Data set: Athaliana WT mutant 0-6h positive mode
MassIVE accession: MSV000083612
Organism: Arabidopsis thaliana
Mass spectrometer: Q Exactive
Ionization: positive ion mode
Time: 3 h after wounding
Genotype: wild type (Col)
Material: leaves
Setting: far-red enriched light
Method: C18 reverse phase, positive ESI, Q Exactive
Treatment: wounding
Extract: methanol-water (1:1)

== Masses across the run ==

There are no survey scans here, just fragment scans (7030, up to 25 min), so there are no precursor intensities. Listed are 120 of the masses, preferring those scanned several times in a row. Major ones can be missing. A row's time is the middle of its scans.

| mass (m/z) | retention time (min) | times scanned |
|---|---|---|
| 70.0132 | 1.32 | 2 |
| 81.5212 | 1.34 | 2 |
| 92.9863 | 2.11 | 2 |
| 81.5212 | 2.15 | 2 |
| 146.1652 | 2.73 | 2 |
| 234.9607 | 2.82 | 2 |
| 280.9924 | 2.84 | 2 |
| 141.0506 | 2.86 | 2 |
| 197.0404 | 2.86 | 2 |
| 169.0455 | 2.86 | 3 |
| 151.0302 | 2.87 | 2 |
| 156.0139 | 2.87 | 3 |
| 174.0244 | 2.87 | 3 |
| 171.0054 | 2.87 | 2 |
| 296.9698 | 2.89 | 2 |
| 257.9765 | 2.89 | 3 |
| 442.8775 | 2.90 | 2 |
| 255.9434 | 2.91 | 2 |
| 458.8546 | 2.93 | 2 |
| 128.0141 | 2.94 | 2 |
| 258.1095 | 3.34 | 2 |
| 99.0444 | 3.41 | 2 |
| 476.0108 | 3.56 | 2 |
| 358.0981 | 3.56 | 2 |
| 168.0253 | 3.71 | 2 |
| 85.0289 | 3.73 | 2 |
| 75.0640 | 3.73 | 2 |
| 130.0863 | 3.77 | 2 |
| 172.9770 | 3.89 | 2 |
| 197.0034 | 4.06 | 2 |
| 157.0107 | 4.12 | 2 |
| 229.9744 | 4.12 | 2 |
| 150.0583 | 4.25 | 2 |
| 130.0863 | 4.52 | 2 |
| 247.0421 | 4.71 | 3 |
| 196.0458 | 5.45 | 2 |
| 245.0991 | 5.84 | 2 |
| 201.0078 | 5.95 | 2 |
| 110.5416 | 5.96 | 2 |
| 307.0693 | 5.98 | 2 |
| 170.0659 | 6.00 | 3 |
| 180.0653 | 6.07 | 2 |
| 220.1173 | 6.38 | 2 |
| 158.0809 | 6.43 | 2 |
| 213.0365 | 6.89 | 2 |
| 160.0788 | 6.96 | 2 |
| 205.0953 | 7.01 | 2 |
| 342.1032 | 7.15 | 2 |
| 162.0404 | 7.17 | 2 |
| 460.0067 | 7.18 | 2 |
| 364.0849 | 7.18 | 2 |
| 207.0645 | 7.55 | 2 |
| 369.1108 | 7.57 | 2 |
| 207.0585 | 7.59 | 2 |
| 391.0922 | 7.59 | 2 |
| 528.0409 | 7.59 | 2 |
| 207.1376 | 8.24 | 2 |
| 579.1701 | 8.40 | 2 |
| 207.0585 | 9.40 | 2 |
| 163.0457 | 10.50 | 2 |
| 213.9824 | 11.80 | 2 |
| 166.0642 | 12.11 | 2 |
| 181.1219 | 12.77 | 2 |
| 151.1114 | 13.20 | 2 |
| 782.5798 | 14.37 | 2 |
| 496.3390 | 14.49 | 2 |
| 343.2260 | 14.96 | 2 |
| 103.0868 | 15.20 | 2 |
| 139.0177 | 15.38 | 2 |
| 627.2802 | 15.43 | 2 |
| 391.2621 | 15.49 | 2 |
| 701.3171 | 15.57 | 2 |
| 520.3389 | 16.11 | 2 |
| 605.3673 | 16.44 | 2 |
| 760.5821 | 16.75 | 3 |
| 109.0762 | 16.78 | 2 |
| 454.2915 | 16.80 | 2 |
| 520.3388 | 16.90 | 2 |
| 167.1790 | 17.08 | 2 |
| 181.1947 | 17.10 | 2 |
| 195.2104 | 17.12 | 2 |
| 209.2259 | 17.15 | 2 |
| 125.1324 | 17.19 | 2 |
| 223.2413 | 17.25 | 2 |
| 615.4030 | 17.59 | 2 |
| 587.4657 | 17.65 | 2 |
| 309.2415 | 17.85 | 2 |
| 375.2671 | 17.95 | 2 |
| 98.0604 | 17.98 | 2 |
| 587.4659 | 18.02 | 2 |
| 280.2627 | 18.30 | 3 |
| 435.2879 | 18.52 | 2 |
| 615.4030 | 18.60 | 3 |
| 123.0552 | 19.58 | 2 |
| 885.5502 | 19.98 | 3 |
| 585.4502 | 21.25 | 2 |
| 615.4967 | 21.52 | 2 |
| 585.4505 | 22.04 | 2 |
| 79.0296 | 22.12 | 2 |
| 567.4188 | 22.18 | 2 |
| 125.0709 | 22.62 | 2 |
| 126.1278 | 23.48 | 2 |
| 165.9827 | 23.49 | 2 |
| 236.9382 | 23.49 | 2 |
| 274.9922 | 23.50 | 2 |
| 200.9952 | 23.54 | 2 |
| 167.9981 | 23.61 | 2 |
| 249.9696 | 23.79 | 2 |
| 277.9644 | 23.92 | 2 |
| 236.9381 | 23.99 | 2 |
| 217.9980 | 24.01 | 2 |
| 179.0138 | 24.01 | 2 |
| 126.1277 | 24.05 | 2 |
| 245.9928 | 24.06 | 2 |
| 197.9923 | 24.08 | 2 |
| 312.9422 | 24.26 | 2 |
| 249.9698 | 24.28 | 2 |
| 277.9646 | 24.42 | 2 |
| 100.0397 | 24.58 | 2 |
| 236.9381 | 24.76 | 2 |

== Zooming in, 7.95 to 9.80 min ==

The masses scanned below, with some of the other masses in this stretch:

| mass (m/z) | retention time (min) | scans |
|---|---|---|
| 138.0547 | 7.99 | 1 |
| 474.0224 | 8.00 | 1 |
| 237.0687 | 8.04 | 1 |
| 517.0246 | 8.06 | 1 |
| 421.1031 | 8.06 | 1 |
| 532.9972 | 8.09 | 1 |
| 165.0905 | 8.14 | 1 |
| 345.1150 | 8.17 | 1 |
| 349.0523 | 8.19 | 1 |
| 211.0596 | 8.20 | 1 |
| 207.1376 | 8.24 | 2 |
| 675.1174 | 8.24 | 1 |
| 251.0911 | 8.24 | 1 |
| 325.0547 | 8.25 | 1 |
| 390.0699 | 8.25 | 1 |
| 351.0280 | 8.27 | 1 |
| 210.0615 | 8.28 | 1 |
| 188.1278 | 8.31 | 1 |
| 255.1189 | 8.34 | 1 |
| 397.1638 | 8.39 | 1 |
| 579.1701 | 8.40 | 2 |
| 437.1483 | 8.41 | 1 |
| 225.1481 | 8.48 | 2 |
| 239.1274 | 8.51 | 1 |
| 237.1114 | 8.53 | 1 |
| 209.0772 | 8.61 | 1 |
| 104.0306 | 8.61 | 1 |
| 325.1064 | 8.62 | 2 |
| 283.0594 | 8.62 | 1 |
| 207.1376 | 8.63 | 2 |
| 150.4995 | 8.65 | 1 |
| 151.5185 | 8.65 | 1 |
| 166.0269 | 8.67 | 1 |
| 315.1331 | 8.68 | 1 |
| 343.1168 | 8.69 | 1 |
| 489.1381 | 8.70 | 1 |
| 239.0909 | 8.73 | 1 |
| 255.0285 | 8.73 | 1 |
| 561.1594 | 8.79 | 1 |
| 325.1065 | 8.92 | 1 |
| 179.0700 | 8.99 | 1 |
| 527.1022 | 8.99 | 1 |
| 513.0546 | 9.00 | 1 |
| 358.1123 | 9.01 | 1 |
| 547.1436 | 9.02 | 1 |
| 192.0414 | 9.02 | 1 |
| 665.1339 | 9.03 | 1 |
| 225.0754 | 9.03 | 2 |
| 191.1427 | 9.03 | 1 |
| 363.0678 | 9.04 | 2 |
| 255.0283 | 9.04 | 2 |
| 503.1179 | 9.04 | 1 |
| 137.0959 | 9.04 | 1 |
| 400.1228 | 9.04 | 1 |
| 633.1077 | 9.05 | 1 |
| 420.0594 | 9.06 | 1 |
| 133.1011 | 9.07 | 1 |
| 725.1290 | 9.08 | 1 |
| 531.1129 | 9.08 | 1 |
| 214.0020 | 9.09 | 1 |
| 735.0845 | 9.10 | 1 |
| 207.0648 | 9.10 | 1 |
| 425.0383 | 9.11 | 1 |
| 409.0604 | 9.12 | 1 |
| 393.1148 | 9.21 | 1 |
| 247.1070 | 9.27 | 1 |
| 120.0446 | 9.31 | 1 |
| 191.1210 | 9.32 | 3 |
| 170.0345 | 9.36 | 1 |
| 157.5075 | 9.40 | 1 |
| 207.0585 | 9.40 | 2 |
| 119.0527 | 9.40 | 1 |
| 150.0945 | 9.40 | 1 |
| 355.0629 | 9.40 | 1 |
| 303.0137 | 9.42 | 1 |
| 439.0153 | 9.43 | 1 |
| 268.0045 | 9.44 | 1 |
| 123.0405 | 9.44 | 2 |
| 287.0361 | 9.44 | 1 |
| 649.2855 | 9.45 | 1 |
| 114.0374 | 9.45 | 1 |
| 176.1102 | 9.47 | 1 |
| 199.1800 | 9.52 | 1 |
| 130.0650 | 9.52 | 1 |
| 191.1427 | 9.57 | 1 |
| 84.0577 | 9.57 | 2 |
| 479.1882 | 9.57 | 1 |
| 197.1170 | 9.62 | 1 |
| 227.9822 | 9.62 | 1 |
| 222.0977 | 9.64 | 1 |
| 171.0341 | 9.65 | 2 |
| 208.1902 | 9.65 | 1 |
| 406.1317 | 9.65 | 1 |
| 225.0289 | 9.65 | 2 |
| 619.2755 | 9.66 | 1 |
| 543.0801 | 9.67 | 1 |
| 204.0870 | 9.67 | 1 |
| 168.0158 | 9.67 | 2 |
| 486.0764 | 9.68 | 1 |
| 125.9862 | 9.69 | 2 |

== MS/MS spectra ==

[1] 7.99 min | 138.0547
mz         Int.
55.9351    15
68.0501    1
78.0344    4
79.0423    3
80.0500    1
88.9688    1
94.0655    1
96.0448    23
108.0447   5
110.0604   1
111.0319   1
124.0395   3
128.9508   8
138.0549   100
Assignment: Composition C7H8NO2+; not identified further. Class: Pyridines and derivatives.
Assigned peaks:
- 68.0501 = C4H6N+
- 78.0344 = C5H4N+
- 79.0423 = C5H5N+•
- 96.0448 = C5H6NO+
- 108.0447 = C6H6NO+
- 124.0395 = C6H6NO2+
- 138.0549 = precursor

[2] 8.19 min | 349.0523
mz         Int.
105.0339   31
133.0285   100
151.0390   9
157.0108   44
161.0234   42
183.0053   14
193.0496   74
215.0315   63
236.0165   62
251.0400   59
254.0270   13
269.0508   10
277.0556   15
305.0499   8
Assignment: Tentatively COc1cc(C=CC(=O)OC(CC(=O)O)C(=O)O)cc(O)c1O or a related isomer (C14H14O9, [M+Na]+).
Assigned peaks:
- 105.0339 = C7H5O+
- 133.0285 = C8H5O2+
- 151.0390 = C8H7O3+
- 157.0108 = C4H6NaO5+
- 161.0234 = C9H5O3+
- 193.0496 = C10H9O4+
- 215.0315 = C10H8NaO4+
- 236.0165 = C7H8O9+•
- 251.0400 = C8H11O9+
- 277.0556 = C10H13O9+
Structure candidates for C14H14O9 [M+Na]+, most likely first:
- COc1cc(C=CC(=O)OC(CC(=O)O)C(=O)O)cc(O)c1O (0.20)
- not listed (0.80)

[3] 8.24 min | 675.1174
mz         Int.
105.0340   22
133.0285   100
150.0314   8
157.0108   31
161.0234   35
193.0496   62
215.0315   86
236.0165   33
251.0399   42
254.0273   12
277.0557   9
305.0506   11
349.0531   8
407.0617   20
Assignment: Comes out with scan 2, and the two masses fit one molecule, C14H14O9, as [M+Na]+ there and [2M+Na]+ here. That would make the ion C28H28NaO18+.
Assigned peaks:
- 105.0340 = C7H5O+
- 133.0285 = C8H5O2+
- 157.0108 = C4H6NaO5+
- 161.0234 = C9H5O3+
- 193.0496 = C10H9O4+
- 215.0315 = C10H8NaO4+
- 236.0165 = C7H8O9+•
- 251.0399 = C8H11O9+
- 277.0557 = C10H13O9+
- 305.0506 = C11H13O10+
- 349.0531 = C14H14NaO9+
- 407.0617 = C18H15O11+

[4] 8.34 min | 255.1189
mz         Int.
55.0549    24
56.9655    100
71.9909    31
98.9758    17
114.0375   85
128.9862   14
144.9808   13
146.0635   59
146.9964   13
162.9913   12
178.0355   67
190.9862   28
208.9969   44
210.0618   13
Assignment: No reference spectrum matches. Formula: undetermined. Mass differences fit C2H7N to 210.0618. Fragments with one fitting formula: 55.0549 C4H7+.

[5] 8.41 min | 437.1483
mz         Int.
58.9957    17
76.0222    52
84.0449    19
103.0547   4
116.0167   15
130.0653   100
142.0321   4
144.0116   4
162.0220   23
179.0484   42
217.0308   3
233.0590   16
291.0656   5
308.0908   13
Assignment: Level 3: C19H24N4O6S | [M+H]+ | O=C(O)CNC(=O)C(CS)NC(=O)CCC(NCc1c[nH]c2ccccc12)C(=O)O or isomer.
Assigned peaks:
- 76.0222 = C2H6NS+
- 84.0449 = C4H6NO+
- 116.0167 = C4H6NOS+
- 130.0653 = C9H8N+
- 142.0321 = C6H8NOS+
- 144.0116 = C5H6NO2S+
- 162.0220 = C5H8NO3S+
- 308.0908 = C10H18N3O6S+

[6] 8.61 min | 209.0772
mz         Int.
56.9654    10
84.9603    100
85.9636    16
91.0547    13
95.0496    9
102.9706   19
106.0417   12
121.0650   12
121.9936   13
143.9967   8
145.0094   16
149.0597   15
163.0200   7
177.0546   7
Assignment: Ion formula probably C7H17N2OS2+. Another ion of the same compound would help confirm this. Some main peaks are unassigned, so the spectrum may be mixed.

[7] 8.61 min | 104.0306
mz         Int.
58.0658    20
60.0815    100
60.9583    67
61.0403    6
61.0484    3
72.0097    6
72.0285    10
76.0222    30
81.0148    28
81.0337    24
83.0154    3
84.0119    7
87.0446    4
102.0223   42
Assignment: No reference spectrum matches. Formula: undetermined.

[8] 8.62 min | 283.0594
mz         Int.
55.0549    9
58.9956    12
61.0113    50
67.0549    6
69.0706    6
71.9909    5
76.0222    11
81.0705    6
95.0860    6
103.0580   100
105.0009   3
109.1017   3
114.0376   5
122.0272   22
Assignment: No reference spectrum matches. Formula candidates: C8H15N2O7S+ 0.18. Fragments with one fitting formula: 95.0860 C7H11+, 81.0705 C6H9+, 69.0706 C5H9+, 67.0549 C5H7+, 55.0549 C4H7+.

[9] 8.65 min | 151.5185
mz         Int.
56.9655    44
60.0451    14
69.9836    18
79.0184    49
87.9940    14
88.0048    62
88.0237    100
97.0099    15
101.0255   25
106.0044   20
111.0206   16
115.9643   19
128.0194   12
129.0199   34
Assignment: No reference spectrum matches. Formula: undetermined.

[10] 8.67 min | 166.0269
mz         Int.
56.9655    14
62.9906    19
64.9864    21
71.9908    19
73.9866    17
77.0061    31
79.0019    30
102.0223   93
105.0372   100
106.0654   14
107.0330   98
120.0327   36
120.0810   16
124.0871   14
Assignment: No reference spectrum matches. Formula: undetermined.

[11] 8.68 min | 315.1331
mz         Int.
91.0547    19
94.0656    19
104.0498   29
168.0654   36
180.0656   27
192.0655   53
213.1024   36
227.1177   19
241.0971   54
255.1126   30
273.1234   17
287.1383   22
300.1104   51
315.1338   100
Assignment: Formula only (level 4): C17H18N2O4, [M+H]+.
Assigned peaks:
- 91.0547 = C7H7+
- 94.0656 = C6H8N+
- 104.0498 = C7H6N+
- 168.0654 = C8H10NO3+
- 180.0656 = C9H10NO3+
- 192.0655 = C10H10NO3+
- 213.1024 = C13H13N2O+
- 227.1177 = C14H15N2O+
- 241.0971 = C14H13N2O2+
- 255.1126 = C15H15N2O2+
- 273.1234 = C15H17N2O3+
- 300.1104 = C16H16N2O4+•
- 315.1338 = precursor

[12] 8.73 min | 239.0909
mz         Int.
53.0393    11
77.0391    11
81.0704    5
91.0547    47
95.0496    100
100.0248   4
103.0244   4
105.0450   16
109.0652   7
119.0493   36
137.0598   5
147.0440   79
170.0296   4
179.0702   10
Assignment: Ion C12H15O5+, likely [M+H]+ of C12H14O5; structure open.
Assigned peaks:
- 53.0393 = C4H5+
- 77.0391 = C6H5+
- 81.0704 = C6H9+
- 91.0547 = C7H7+
- 95.0496 = C6H7O+
- 109.0652 = C7H9O+
- 119.0493 = C8H7O+
- 137.0598 = C8H9O2+
- 147.0440 = C9H7O2+
- 179.0702 = C10H11O3+

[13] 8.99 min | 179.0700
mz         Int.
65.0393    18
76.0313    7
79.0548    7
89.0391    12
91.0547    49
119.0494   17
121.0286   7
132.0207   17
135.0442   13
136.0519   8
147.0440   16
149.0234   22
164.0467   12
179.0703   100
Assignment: Composition C10H11O3+; not identified further.
Assigned peaks:
- 65.0393 = C5H5+
- 76.0313 = C6H4+•
- 79.0548 = C6H7+
- 89.0391 = C7H5+
- 91.0547 = C7H7+
- 119.0494 = C8H7O+
- 121.0286 = C7H5O2+
- 135.0442 = C8H7O2+
- 136.0519 = C8H8O2+•
- 147.0440 = C9H7O2+
- 149.0234 = C8H5O3+
- 164.0467 = C9H8O3+•
- 179.0703 = precursor

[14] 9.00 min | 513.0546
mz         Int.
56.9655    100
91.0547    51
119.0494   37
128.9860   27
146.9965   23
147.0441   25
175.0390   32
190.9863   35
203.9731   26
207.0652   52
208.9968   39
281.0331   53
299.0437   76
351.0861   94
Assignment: Reads as calcium adduct ion (CaC18H18N4O10Na+).

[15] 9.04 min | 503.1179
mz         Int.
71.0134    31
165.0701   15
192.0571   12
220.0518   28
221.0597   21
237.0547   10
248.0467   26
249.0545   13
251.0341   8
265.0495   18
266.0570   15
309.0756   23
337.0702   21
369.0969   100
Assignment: Ion C24H23O12+, likely [M+H]+ of C24H22O12; structure open.
Assigned peaks:
- 71.0134 = C3H3O2+
- 165.0701 = C13H9+
- 192.0571 = C14H8O+•
- 220.0518 = C15H8O2+•
- 221.0597 = C15H9O2+
- 237.0547 = C15H9O3+
- 249.0545 = C16H9O3+
- 265.0495 = C16H9O4+
- 309.0756 = C18H13O5+
- 337.0702 = C19H13O6+
- 369.0969 = C20H17O7+

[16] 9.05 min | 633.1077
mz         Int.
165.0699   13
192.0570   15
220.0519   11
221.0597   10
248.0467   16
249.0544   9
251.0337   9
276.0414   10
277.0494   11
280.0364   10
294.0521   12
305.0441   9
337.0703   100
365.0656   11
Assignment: Formula only (level 4): C28H24O17, [M+H]+.
Assigned peaks:
- 165.0699 = C13H9+
- 192.0570 = C14H8O+•
- 220.0519 = C15H8O2+•
- 221.0597 = C15H9O2+
- 249.0544 = C16H9O3+
- 277.0494 = C17H9O4+
- 294.0521 = C17H10O5+•
- 337.0703 = C19H13O6+
- 365.0656 = C20H13O7+

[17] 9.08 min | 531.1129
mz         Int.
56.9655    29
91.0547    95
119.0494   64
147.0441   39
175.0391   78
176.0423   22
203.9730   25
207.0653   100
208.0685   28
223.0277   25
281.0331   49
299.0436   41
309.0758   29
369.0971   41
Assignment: Ion formula probably C25H23O13+.
Assigned peaks:
- 91.0547 = C7H7+
- 119.0494 = C8H7O+
- 147.0441 = C9H7O2+
- 175.0391 = C10H7O3+
- 207.0653 = C11H11O4+
- 309.0758 = C18H13O5+
- 369.0971 = C20H17O7+

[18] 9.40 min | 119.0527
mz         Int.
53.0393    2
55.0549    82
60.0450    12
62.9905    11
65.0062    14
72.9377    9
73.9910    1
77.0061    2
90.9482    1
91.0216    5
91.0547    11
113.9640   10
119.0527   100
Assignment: Composition C5H11OS+; not identified further. May be an in-source fragment.
Assigned peaks:
- 55.0549 = C4H7+
- 62.9905 = CH3OS+
- 65.0062 = CH5OS+
- 91.0216 = C3H7OS+
- 119.0527 = precursor

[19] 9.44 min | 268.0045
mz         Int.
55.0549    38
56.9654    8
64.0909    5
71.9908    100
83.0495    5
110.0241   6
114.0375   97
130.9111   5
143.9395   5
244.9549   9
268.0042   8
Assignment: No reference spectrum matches. Formula: undetermined. Fragments with one fitting formula: 110.0241 C5H4NO2+, 55.0549 C4H7+.

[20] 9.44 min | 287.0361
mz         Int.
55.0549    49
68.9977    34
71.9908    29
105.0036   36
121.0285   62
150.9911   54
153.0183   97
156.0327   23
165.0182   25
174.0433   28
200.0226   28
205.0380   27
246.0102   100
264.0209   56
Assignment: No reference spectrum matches. Formula candidates: C10H12ClN4O2S+ 0.54. Top candidate: [M+H]+ of C10H11ClN4O2S. Under C10H12ClN4O2S+: assigned ions: 246.0102 C8H9ClN3O2S+, 200.0226 C7H7ClN3O2+, 174.0433 C6H9ClN3O+, 156.0327 C6H7ClN3+, 71.9908 C2H2NS+, 68.9977 C3HO2+, 55.0549 C4H7+.

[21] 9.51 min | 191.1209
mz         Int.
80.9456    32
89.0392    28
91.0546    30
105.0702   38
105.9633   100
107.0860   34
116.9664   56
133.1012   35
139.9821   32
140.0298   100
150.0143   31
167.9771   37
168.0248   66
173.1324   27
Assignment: Ion formula probably C8H19N2OS+. Another ion of the same compound would help confirm this. Some main peaks are unassigned, so the spectrum may be mixed.

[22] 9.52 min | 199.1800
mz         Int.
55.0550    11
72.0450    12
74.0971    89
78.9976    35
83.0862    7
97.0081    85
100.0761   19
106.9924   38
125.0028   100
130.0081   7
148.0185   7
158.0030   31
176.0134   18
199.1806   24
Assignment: Ion C11H23N2O+, likely [M+H]+ of C11H22N2O; structure open. Some main peaks are unassigned, so the spectrum may be mixed.

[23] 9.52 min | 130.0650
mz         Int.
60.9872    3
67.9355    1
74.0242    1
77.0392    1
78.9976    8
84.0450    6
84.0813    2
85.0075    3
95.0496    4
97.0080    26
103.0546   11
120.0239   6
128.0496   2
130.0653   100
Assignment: Composition C9H8N+; not identified further.

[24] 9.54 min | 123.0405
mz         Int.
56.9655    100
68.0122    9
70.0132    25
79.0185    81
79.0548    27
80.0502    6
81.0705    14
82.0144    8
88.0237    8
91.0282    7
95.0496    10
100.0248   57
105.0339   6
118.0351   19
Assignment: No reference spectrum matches. Formula: undetermined.

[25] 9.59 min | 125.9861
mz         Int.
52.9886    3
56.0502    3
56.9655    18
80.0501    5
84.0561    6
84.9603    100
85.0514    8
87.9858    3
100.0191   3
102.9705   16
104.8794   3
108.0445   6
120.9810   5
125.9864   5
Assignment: Reads as calcium adduct ion (CaC3H4NO2+).

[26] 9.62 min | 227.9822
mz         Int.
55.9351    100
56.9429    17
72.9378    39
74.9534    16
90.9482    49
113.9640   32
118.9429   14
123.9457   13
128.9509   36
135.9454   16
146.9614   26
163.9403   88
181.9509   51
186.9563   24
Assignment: Reads as inorganic or metal-containing ion.

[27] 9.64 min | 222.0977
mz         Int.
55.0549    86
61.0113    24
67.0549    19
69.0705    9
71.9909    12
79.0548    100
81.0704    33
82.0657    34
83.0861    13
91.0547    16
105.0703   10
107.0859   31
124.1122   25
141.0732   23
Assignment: Ion formula probably C9H20NOS2+.
Assigned peaks:
- 55.0549 = C4H7+
- 61.0113 = C2H5S+
- 67.0549 = C5H7+
- 69.0705 = C5H9+
- 71.9909 = C2H2NS+
- 79.0548 = C6H7+
- 81.0704 = C6H9+
- 82.0657 = C5H8N+
- 83.0861 = C6H11+
- 91.0547 = C7H7+
- 105.0703 = C8H9+
- 107.0859 = C8H11+
- 124.1122 = C8H14N+
- 141.0732 = C8H13S+
Structure candidates for C9H19NOS2 [M+H]+, most likely first:
- N-hydroxy-8-methylsulfanyloctanethioamide, CSCCCCCCCC(S)=NO (in silico) (0.12)
- not listed (0.88)

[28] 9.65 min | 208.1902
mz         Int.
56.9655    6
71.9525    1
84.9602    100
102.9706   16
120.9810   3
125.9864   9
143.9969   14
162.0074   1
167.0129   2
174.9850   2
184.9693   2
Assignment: Ion formula probably C10H26NO3+. The call may need more than this one scan. Some main peaks are unassigned, so the spectrum may be mixed.

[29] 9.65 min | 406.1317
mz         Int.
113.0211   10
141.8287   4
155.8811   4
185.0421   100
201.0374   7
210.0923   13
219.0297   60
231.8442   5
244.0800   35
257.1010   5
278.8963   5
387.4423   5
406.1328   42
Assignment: Tentatively CSCCCCCCCC(=NO)SC1OC(CO)C(O)C(O)C1O or a related isomer (C15H29NO6S2, [M+Na]+).
Assigned peaks:
- 113.0211 = C3H6NaO3+
- 406.1328 = precursor
Structure candidates for C15H29NO6S2 [M+Na]+, most likely first:
- CSCCCCCCCC(=NO)SC1OC(CO)C(O)C(O)C1O (0.39)
- not listed (0.61)

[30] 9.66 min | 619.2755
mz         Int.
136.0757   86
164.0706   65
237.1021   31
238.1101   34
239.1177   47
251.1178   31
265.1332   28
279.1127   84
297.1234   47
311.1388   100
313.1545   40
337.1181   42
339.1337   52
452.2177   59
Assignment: Ion formula probably C33H39N4O8+.
Assigned peaks:
- 136.0757 = C8H10NO+
- 164.0706 = C9H10NO2+
- 237.1021 = C15H13N2O+
- 238.1101 = C15H14N2O+•
- 239.1177 = C15H15N2O+
- 251.1178 = C16H15N2O+
- 265.1332 = C17H17N2O+
- 279.1127 = C17H15N2O2+
- 297.1234 = C17H17N2O3+
- 311.1388 = C18H19N2O3+
- 313.1545 = C18H21N2O3+
- 337.1181 = C19H17N2O4+
- 339.1337 = C19H19N2O4+
- 452.2177 = C25H30N3O5+

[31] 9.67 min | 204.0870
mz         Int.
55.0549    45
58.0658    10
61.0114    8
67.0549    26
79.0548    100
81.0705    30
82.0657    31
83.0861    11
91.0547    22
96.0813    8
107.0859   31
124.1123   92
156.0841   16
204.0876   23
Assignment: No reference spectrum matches. Formula candidates: C9H18NS2+ 0.84; C8H14NO5+ 0.14. Top candidate: [M+H]+ of C9H17NS2. Under C9H18NS2+: fragments: 156.0841 C8H14NS+, 124.1123 C8H14N+, 107.0859 C8H11+, 96.0813 C6H10N+, 91.0547 C7H7+, 83.0861 C6H11+, 82.0657 C5H8N+, 81.0705 C6H9+, 79.0548 C6H7+, 67.0549 C5H7+, 61.0114 C2H5S+, 58.0658 C3H8N+, 55.0549 C4H7+. Mass differences fit CH4S to 156.0841.

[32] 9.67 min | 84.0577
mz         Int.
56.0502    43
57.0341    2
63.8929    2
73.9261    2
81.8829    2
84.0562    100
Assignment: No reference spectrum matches. Formula: undetermined. Fragments with one fitting formula: 57.0341 C3H5O+, 56.0502 C3H6N+.

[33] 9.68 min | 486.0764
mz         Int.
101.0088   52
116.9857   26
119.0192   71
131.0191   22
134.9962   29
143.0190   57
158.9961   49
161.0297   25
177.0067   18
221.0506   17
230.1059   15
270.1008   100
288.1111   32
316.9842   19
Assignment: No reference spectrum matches. Formula: undetermined.

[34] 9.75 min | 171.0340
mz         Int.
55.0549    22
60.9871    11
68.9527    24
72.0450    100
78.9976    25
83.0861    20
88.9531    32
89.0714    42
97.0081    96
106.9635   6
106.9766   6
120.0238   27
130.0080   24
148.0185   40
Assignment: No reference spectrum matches. Formula: undetermined. Fragments with one fitting formula: 55.0549 C4H7+.

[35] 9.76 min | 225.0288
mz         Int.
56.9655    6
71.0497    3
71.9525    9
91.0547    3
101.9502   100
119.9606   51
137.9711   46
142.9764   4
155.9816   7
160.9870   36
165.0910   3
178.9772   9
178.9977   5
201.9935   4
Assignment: Reads as inorganic or metal-containing ion.

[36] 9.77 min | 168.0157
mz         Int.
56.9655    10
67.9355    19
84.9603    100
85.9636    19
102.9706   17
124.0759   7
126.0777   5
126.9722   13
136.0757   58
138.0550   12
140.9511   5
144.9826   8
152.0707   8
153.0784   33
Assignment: Reads as inorganic or metal-containing ion.

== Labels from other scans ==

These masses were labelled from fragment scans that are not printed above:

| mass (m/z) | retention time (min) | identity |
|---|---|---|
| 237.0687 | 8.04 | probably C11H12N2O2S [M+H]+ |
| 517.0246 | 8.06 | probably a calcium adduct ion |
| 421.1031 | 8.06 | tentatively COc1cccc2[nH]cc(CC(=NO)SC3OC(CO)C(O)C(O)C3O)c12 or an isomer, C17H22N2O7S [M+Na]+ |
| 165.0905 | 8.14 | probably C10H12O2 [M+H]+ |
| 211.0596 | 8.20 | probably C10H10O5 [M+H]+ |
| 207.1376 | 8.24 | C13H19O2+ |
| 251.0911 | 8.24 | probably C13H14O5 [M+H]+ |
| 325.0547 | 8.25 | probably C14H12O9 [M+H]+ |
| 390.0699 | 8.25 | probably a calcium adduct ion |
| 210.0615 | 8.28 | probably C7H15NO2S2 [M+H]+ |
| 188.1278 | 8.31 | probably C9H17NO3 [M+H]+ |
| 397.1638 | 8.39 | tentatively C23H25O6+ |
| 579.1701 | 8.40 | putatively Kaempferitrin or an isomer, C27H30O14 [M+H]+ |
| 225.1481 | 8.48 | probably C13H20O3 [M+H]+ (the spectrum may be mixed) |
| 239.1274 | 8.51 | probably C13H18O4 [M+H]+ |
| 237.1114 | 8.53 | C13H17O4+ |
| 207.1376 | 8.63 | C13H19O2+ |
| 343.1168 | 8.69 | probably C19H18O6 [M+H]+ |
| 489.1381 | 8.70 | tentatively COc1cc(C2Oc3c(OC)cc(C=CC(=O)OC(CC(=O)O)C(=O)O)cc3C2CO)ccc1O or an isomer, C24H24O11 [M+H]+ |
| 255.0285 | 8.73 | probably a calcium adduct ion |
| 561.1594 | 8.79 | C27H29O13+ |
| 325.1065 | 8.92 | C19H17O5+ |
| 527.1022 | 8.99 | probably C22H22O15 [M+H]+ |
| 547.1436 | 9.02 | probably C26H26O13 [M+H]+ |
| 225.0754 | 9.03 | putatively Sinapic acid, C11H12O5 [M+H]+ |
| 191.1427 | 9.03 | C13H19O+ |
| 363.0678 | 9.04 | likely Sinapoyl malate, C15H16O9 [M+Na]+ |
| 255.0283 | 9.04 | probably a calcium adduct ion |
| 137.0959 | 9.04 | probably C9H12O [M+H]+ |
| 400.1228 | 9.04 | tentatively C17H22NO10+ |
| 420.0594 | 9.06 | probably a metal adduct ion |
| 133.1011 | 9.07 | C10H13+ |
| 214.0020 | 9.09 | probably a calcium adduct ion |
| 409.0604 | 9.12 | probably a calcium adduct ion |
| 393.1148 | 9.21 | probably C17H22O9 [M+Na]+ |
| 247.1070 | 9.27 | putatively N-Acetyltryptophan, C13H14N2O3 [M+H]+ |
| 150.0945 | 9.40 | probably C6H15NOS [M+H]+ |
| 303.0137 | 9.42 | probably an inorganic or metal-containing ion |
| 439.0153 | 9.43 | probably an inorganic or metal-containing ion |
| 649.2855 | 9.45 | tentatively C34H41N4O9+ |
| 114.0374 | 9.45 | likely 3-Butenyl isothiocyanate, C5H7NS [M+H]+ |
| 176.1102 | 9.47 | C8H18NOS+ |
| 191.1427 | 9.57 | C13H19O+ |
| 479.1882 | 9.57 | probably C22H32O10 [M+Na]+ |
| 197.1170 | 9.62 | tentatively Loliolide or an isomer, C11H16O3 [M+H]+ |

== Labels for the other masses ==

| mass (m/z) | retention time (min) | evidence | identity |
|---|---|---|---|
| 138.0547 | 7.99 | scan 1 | C7H8NO2+ |
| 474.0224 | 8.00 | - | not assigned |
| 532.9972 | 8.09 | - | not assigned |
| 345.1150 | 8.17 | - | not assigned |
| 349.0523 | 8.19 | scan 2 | tentatively COc1cc(C=CC(=O)OC(CC(=O)O)C(=O)O)cc(O)c1O or an isomer, C14H14O9 [M+Na]+ |
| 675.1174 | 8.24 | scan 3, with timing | probably [2M+Na]+ of the molecule that gives 349.0523 (tentatively COc1cc(C=CC(=O)OC(CC(=O)O)C(=O)O)cc(O)c1O or an isomer) |
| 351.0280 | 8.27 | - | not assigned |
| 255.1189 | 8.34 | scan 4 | not assigned |
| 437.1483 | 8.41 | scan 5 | tentatively O=C(O)CNC(=O)C(CS)NC(=O)CCC(NCc1c[nH]c2ccccc12)C(=O)O or an isomer, C19H24N4O6S [M+H]+ |
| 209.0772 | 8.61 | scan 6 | tentatively C7H17N2OS2+ (the spectrum may be mixed) |
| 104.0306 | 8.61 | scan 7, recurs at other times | not assigned (perhaps background, or a peak's tail) |
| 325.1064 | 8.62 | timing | probably [M+H-H2O]+ of the molecule that gives 343.1168 (C19H18O6) |
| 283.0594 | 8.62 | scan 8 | not assigned |
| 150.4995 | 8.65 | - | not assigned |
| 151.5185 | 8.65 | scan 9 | not assigned |
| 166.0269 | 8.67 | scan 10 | not assigned |
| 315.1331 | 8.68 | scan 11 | probably C17H18N2O4 [M+H]+ |
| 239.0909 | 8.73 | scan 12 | probably C12H14O5 [M+H]+ |
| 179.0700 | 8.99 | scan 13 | C10H11O3+ |
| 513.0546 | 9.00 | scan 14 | probably a calcium adduct ion |
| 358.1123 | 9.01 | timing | probably [M+NH4]+ of the molecule that gives 363.0678 (likely Sinapoyl malate) |
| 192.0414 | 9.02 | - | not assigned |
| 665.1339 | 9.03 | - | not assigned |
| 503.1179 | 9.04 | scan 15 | probably C24H22O12 [M+H]+ |
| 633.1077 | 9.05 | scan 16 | probably C28H24O17 [M+H]+ |
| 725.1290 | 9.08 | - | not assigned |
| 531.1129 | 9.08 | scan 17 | tentatively C25H23O13+ |
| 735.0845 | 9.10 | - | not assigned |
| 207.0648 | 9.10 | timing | probably [M+H-H2O]+ of the molecule that gives 225.0754 (putatively Sinapic acid) |
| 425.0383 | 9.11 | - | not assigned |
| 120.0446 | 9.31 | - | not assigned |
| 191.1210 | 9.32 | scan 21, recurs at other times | tentatively C8H19N2OS+ (the spectrum may be mixed) (perhaps background, or a peak's tail) |
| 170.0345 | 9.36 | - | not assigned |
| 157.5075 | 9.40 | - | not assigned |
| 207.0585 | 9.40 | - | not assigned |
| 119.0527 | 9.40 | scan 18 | probably C5H11OS+ |
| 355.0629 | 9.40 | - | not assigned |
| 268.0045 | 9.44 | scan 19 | not assigned |
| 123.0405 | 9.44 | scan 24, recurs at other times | not assigned (perhaps background, or a peak's tail) |
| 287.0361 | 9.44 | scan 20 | not assigned |
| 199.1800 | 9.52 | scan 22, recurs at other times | probably C11H22N2O [M+H]+ (the spectrum may be mixed) (perhaps background, or a peak's tail) |
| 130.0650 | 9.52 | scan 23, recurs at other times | probably C9H8N+ (perhaps background, or a peak's tail) |
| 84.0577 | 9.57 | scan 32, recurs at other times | not assigned (perhaps background, or a peak's tail) |
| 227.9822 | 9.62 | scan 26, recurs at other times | probably an inorganic or metal-containing ion (perhaps background, or a peak's tail) |
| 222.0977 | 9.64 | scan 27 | tentatively C9H20NOS2+ |
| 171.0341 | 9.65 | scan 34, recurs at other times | not assigned (perhaps background, or a peak's tail) |
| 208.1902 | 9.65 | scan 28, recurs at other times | tentatively C10H26NO3+ (the spectrum may be mixed) (perhaps background, or a peak's tail) |
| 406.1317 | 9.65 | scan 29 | tentatively CSCCCCCCCC(=NO)SC1OC(CO)C(O)C(O)C1O or an isomer, C15H29NO6S2 [M+Na]+ |
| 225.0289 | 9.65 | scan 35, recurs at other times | probably an inorganic or metal-containing ion (perhaps background, or a peak's tail) |
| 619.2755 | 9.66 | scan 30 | tentatively C33H39N4O8+ |
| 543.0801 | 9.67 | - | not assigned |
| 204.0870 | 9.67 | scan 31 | not assigned |
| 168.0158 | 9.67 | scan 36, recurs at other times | probably an inorganic or metal-containing ion (perhaps background, or a peak's tail) |
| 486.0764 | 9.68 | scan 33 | not assigned |
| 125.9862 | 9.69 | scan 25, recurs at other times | probably a calcium adduct ion (perhaps background, or a peak's tail) |

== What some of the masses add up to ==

- At 8.19 min, 2 masses probably come from one molecule, tentatively COc1cc(C=CC(=O)OC(CC(=O)O)C(=O)O)cc(O)c1O or an isomer (C14H14O9): 349.0523 [M+Na]+ and 675.1174 [2M+Na]+.
- At 8.69 min, 2 masses probably come from one molecule, C19H18O6: 343.1168 [M+H]+ and 325.1064 [M+H-H2O]+.
- At 9.03 min, 2 masses probably come from one molecule, putatively Sinapic acid (C11H12O5): 225.0754 [M+H]+ and 207.0648 [M+H-H2O]+.
- At 9.04 min, 2 masses probably come from one molecule, likely Sinapoyl malate (C15H16O9): 363.0678 [M+Na]+ and 358.1123 [M+NH4]+.